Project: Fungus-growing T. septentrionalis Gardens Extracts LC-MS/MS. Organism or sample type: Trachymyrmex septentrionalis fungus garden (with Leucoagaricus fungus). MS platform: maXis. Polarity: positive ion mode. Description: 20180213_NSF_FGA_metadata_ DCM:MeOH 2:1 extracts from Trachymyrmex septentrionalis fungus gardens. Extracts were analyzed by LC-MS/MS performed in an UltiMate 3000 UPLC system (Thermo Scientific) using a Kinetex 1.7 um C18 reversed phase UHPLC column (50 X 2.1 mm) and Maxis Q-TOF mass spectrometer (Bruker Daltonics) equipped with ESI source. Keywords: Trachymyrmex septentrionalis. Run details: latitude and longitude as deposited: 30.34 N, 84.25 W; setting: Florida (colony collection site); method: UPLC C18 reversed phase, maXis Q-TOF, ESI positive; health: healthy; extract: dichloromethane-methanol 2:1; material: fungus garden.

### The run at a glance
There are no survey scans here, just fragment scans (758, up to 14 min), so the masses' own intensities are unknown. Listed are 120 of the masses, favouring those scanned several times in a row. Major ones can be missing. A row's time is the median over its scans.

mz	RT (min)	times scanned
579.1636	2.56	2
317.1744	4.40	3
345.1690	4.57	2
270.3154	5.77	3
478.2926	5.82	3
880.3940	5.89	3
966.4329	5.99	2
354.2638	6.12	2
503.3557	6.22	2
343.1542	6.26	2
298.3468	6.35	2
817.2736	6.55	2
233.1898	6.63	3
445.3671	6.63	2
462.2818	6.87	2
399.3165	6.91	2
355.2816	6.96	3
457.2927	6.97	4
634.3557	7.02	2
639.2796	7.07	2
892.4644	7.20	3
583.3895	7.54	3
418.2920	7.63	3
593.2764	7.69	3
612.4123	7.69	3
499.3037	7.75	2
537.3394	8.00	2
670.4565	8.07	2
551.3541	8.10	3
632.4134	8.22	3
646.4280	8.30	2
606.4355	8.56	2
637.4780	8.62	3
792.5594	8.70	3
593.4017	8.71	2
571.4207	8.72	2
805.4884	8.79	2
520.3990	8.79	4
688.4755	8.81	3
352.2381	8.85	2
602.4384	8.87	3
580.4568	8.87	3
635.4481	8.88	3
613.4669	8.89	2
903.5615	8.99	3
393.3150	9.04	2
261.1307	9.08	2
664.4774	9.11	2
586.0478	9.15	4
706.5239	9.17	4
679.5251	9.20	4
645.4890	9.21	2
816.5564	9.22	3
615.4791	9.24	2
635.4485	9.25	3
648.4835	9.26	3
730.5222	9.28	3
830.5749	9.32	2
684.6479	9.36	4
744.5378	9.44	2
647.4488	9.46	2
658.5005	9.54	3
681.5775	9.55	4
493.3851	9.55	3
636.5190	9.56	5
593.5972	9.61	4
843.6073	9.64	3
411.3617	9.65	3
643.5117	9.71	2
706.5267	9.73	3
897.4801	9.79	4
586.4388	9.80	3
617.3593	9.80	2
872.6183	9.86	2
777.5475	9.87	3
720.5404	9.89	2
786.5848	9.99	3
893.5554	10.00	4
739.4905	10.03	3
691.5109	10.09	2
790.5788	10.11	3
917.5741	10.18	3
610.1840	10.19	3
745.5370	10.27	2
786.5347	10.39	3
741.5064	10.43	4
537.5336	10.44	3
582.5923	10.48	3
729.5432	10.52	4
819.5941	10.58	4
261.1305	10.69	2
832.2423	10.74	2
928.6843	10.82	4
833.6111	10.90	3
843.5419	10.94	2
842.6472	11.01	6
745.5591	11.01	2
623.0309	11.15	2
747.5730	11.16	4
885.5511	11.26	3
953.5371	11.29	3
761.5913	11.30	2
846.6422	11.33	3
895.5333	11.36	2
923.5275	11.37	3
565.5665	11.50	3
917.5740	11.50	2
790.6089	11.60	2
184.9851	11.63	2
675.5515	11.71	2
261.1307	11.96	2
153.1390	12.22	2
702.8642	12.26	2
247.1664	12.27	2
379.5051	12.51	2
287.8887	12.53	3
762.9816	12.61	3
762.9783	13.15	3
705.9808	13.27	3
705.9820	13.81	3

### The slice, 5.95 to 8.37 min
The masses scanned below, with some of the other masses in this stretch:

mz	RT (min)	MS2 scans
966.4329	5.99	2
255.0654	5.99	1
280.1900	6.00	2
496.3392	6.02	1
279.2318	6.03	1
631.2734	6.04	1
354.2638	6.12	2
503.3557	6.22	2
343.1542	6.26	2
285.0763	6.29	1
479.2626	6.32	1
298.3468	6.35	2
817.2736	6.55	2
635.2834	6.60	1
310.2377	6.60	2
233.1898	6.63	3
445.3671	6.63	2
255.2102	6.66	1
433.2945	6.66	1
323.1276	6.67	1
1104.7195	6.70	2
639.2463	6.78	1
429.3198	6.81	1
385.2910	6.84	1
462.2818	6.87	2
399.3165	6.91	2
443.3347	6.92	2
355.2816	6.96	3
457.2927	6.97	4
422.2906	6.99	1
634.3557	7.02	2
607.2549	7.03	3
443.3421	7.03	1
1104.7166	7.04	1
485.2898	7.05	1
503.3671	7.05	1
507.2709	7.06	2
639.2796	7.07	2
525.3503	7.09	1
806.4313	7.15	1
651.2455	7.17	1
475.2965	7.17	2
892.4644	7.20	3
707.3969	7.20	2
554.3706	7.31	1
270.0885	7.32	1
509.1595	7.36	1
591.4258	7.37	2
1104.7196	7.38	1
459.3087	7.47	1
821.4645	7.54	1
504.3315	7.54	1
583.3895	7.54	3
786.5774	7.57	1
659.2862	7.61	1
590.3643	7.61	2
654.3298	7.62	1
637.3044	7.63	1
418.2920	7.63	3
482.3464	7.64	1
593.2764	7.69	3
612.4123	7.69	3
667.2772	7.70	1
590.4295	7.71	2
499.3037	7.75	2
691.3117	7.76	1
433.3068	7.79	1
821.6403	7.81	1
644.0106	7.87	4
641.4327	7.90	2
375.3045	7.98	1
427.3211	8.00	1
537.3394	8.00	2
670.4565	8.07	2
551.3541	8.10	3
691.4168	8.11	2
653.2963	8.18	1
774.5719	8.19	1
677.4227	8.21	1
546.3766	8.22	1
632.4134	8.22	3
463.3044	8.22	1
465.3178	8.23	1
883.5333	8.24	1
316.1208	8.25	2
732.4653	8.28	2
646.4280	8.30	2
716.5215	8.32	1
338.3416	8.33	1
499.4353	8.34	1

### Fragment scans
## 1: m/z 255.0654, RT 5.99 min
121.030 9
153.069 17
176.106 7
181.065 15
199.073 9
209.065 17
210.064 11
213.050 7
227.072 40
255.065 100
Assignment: Likely formula C15H10O4 ([M+H]+, ion C15H11O4+).

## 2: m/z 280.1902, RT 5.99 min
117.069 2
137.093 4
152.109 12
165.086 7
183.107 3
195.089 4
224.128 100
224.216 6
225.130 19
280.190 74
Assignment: Likely formula C16H25NO3 ([M+H]+, ion C16H26NO3+). A better scan would help confirm this.
Peak assignments:
  m/z 224.128 C12H18NO3+ loss of C4H8
  m/z 280.190 C16H26NO3+ precursor

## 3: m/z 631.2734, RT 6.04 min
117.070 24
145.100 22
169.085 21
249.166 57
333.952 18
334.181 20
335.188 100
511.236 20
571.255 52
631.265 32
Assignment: Neutral losses: C2H4O2 to 571.255. Low-mass fragments fit 117.070 C9H9+. Formula: undetermined. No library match.

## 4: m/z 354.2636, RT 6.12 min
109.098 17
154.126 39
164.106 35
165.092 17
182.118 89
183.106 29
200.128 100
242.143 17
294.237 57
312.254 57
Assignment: Likely formula C20H35NO4 ([M+H]+, ion C20H36NO4+).
Peak assignments:
  m/z 164.106 C10H14NO+ loss of C10H22O3
  m/z 165.092 C10H13O2+ loss of C10H23NO2
  m/z 182.118 C10H16NO2+ loss of C10H20O2
  m/z 183.106 C13H13N+•
  m/z 200.128 C10H18NO3+ loss of C10H18O
  m/z 312.254 C18H34NO3+ loss of C2H2O

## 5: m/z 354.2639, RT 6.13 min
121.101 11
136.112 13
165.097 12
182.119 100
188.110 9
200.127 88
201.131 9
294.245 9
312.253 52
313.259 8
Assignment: Composition C20H36NO4+; not identified further.
Peak assignments:
  m/z 121.101 C9H13+
  m/z 136.112 C9H14N+
  m/z 182.119 C10H16NO2+ loss of C10H20O2
  m/z 200.127 C10H18NO3+ loss of C10H18O
  m/z 312.253 C18H34NO3+ loss of C2H2O

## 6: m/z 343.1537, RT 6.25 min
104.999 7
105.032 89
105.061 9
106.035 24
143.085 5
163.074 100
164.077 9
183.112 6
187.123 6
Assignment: Best ion formula, uncertain: C20H23O5+. A better scan would help confirm this.

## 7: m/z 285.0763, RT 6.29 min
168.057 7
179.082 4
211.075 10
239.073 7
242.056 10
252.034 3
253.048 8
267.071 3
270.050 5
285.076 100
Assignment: Composition C16H13O5+; not identified further.

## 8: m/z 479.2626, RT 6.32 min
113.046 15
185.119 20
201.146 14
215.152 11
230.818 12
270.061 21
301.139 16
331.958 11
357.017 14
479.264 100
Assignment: Best ion formula, uncertain: C24H40NaO8+. This ion alone may not settle the call.

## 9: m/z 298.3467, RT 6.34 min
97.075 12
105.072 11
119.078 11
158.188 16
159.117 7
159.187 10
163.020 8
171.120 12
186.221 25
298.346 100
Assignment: Best ion formula, uncertain: C20H44N+.

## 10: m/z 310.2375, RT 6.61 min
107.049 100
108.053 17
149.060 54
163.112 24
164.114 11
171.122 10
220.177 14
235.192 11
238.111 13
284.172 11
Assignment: Best ion formula, uncertain: C18H32NO3+.
Peak assignments:
  m/z 107.049 C7H7O+
  m/z 149.060 C9H9O2+
  m/z 163.112 C11H15O+ loss of C7H17NO2
  m/z 235.192 C15H25NO+•

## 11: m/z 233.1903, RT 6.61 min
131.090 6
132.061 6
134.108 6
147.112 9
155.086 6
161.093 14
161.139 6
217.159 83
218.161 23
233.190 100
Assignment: Best ion formula, uncertain: C16H25O+.
Peak assignments:
  m/z 217.159 C15H21O+ loss of CH4
  m/z 233.190 C16H25O+ precursor

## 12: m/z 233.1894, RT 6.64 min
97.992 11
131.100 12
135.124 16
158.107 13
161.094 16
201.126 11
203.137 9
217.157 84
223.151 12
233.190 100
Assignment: Composition C16H25O+; not identified further. A better scan would help confirm this. Some main peaks are unassigned, so the spectrum may be mixed.

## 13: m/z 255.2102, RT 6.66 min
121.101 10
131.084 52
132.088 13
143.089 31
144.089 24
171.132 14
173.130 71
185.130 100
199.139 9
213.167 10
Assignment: Best ion formula, uncertain: C19H27+. This spectrum alone may not be enough to confirm it. Some main peaks are unassigned, so the spectrum may be mixed.

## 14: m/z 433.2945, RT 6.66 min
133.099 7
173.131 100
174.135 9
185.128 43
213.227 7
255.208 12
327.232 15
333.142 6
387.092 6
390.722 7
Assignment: Composition C26H41O5+; not identified further.

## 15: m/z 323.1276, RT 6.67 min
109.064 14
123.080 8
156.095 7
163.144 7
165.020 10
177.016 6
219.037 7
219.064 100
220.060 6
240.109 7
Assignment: Likely formula C20H18O4 ([M+H]+, ion C20H19O4+).
Peak assignments:
  m/z 109.064 C7H9O+
  m/z 123.080 C8H11O+
  m/z 219.064 C12H11O4+ loss of C8H8

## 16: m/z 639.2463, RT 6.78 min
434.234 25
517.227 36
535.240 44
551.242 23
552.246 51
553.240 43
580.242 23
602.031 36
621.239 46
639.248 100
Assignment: Likely formula C35H34N4O8 ([M+H]+, ion C35H35N4O8+). A better scan would help confirm this.
Peak assignments:
  m/z 535.240 C34H33NO5+•
  m/z 552.246 C33H34N3O5+ loss of C2HNO3
  m/z 580.242 C34H34N3O6+ loss of CHNO2
  m/z 621.239 C35H33N4O7+ loss of H2O
  m/z 639.248 C35H35N4O8+ precursor

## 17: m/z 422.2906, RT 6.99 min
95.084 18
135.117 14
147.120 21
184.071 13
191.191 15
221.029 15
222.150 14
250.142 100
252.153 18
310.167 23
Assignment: Best ion formula, uncertain: C24H40NO5+.
Peak assignments:
  m/z 135.117 C10H15+
  m/z 222.150 C13H20NO2+
  m/z 250.142 C14H20NO3+ loss of C10H20O2
  m/z 310.167 C16H24NO5+ loss of C8H16

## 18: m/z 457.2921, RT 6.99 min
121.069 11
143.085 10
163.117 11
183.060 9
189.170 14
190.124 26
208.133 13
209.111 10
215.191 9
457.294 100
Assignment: Low-mass fragments fit 143.085 C11H11+. Formula: undetermined. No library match.

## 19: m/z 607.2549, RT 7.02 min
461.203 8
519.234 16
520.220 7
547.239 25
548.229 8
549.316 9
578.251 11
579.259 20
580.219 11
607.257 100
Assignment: Best ion formula, uncertain: C35H35N4O6+. This spectrum alone may not be enough to confirm it.

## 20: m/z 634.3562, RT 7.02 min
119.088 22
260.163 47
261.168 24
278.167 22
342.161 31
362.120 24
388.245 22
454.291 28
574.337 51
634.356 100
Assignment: Best ion formula, uncertain: C30H48N7O8+. This spectrum alone may not be enough to confirm it.
Peak assignments:
  m/z 362.120 C14H16N7O5+
  m/z 574.337 C28H44N7O6+ loss of C2H4O2
  m/z 634.356 C30H48N7O8+ precursor

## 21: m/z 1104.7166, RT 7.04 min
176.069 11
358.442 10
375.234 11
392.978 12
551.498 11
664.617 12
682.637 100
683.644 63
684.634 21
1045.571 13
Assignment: Likely formula C54H106NO19P ([M+H]+, ion C54H107NO19P+).
Peak assignments:
  m/z 176.069 C10H10NO2+
  m/z 375.234 C26H31O2+
  m/z 682.637 C42H84NO5+
  m/z 683.644 C43H88O3P+
Candidates for C54H106NO19P [M+H]+, with the chance of each:
  MIPC-D (C24), CCCCCCCCCCCCCCCCCCCCCC(O)C(O)C(=O)NC(COP(=O)(O)OC1C(O)C(O)C(O)C(O)C1OC1OC(CO)C(O)C(O)C1O)C(O)C(O)CCCCCCCCCCCCCC 0.20
  something else 0.80

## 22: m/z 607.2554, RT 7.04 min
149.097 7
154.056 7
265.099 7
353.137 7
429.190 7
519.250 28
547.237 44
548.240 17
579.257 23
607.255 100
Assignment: Best ion formula, uncertain: C35H35N4O6+. This spectrum alone may not be enough to confirm it.
Peak assignments:
  m/z 149.097 C10H13O+
  m/z 353.137 C21H21O5+
  m/z 547.237 C33H31N4O4+ loss of C2H4O2
  m/z 579.257 C34H35N4O5+ loss of CO
  m/z 607.255 C35H35N4O6+ precursor

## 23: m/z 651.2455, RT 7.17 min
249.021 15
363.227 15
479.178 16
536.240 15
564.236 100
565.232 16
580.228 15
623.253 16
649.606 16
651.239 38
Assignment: Best ion formula, uncertain: C36H35N4O8+.

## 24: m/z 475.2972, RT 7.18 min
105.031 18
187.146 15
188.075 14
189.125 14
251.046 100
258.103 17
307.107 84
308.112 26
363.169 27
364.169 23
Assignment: Best ion formula, uncertain: C28H44O4P+.

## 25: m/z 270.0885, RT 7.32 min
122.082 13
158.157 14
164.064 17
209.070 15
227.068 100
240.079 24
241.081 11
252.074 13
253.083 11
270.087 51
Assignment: Neutral losses: CH2O to 240.079. Formula candidates: C14H12N3O3+ 0.15. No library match.

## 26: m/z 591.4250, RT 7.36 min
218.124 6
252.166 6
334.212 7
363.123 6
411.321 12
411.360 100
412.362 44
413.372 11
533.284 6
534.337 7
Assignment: Best ion formula, uncertain: C35H59O7+.
Peak assignments:
  m/z 411.360 C29H47O+ loss of C6H12O6

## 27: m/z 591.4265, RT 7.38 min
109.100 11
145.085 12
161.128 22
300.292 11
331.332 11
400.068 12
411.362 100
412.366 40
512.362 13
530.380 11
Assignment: Best ion formula, uncertain: C35H59O7+. A better scan would help confirm this.

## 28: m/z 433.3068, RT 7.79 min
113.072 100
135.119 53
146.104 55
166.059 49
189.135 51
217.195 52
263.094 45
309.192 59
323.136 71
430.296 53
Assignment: Low-mass fragments fit 113.072 C5H9N2O+. Formula: undetermined. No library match.

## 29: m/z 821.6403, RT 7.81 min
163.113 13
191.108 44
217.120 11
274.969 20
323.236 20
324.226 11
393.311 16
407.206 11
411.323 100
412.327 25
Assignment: Possibly a dimer of the ion at 411.323. Formula: undetermined. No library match.

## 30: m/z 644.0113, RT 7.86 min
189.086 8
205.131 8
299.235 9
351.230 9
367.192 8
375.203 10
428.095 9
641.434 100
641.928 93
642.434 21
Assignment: Formula: undetermined. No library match.

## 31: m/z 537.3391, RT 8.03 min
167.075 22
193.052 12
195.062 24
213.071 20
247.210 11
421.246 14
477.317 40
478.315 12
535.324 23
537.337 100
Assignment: Neutral losses: C2H4O2 to 477.317. Formula: undetermined. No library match.

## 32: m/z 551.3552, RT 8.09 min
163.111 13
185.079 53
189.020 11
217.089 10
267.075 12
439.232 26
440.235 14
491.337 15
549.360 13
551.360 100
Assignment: Best ion formula, uncertain: C29H52NaO8+. A better scan would help confirm this.

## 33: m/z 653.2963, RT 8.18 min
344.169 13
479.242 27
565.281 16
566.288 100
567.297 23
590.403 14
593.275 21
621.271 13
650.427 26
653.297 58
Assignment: Composition C37H41N4O7+; not identified further. A better scan would help confirm this.

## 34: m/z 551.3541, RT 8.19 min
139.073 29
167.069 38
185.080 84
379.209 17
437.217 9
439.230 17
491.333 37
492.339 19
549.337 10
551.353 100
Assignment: Likely formula C29H52O8 ([M+Na]+, ion C29H52NaO8+).
Peak assignments:
  m/z 139.073 C6H12NaO2+
  m/z 167.069 C7H12NaO3+
  m/z 185.080 C9H13O4+
  m/z 379.209 C19H32NaO6+ loss of C10H20O2
  m/z 437.217 C21H34NaO8+ loss of C8H18
  m/z 439.230 C21H36NaO8+ loss of C8H16
  m/z 491.333 C27H48NaO6+ loss of C2H4O2
  m/z 551.353 C29H52NaO8+ precursor

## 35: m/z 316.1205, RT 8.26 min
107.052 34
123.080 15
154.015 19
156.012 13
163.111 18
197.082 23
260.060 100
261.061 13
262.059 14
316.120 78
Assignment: Neutral losses: C4H8 to 260.060. Low-mass fragments fit 154.015 C6H4NO4+. Formula: undetermined. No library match.

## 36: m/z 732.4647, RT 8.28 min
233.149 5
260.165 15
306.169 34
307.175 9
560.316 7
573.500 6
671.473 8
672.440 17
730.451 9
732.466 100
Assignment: Formula candidates: C39H67NNaO10+ 0.10. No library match.

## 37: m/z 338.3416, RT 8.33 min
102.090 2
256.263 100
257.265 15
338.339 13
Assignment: Likely formula C22H43NO ([M+H]+, ion C22H44NO+). Class: Fatty Acyls.
Peak assignments:
  m/z 256.263 C16H34NO+ loss of C6H10
  m/z 338.339 C22H44NO+ precursor
Candidates for C22H43NO [M+H]+, with the chance of each:
  N-cyclohexylhexadecanamide, CCCCCCCCCCCCCCCC(=O)NC1CCCCC1 0.58
  something else 0.42

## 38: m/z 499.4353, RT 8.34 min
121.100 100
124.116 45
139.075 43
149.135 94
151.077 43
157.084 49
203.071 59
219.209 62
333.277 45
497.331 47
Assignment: Best ion formula, uncertain: C30H59O5+.

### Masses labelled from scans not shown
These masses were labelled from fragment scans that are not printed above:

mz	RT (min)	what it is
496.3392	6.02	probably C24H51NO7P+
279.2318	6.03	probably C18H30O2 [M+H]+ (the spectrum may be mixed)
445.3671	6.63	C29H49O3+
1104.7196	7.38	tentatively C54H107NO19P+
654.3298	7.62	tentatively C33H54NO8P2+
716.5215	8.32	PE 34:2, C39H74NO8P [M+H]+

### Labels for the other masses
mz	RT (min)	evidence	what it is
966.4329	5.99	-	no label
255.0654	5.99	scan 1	probably C15H10O4 [M+H]+
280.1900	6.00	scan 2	probably C16H25NO3 [M+H]+
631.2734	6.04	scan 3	no label
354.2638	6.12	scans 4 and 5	probably C20H35NO4 [M+H]+
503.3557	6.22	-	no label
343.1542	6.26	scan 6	tentatively C20H23O5+
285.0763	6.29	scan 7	probably C16H13O5+
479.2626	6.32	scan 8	tentatively C24H40NaO8+
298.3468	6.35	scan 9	tentatively C20H44N+
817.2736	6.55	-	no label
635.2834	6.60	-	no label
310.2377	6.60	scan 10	tentatively C18H32NO3+
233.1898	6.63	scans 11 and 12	tentatively C16H25O+
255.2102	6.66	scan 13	tentatively C19H27+ (the spectrum may be mixed)
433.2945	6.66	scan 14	probably C26H41O5+
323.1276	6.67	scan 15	probably C20H18O4 [M+H]+
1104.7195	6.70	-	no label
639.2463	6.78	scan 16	probably C35H34N4O8 [M+H]+
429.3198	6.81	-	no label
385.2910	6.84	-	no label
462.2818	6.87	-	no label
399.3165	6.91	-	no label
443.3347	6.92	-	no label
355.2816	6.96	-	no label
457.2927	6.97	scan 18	no label
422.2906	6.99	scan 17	tentatively C24H40NO5+
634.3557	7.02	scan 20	tentatively C30H48N7O8+
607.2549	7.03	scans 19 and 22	tentatively C35H35N4O6+
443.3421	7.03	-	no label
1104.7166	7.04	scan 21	probably C54H106NO19P [M+H]+
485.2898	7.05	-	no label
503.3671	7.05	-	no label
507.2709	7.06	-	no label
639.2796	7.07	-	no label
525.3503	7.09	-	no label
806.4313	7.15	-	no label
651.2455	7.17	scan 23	tentatively C36H35N4O8+
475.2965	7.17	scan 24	tentatively C28H44O4P+
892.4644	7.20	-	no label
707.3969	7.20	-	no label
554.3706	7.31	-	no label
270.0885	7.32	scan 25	no label
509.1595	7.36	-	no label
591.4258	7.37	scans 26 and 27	tentatively C35H59O7+
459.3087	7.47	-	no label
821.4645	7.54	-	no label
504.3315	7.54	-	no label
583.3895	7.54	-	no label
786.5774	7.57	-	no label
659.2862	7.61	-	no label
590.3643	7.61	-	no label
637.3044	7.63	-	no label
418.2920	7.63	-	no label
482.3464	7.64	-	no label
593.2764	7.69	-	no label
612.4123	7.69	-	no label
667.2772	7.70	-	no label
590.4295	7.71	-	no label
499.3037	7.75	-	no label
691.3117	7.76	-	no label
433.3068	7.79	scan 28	no label
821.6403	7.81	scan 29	no label
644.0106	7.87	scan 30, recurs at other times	no label (perhaps background, or a peak's tail)
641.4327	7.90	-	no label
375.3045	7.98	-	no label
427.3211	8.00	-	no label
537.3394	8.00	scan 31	no label
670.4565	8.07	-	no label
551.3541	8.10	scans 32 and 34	probably C29H52O8 [M+Na]+
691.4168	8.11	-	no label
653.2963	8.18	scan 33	probably C37H41N4O7+
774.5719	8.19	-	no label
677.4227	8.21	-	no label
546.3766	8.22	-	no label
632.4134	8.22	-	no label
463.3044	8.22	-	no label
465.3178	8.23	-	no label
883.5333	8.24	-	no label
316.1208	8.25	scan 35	no label
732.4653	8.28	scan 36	no label
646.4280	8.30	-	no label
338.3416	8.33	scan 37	probably C22H43NO [M+H]+
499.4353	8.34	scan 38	tentatively C30H59O5+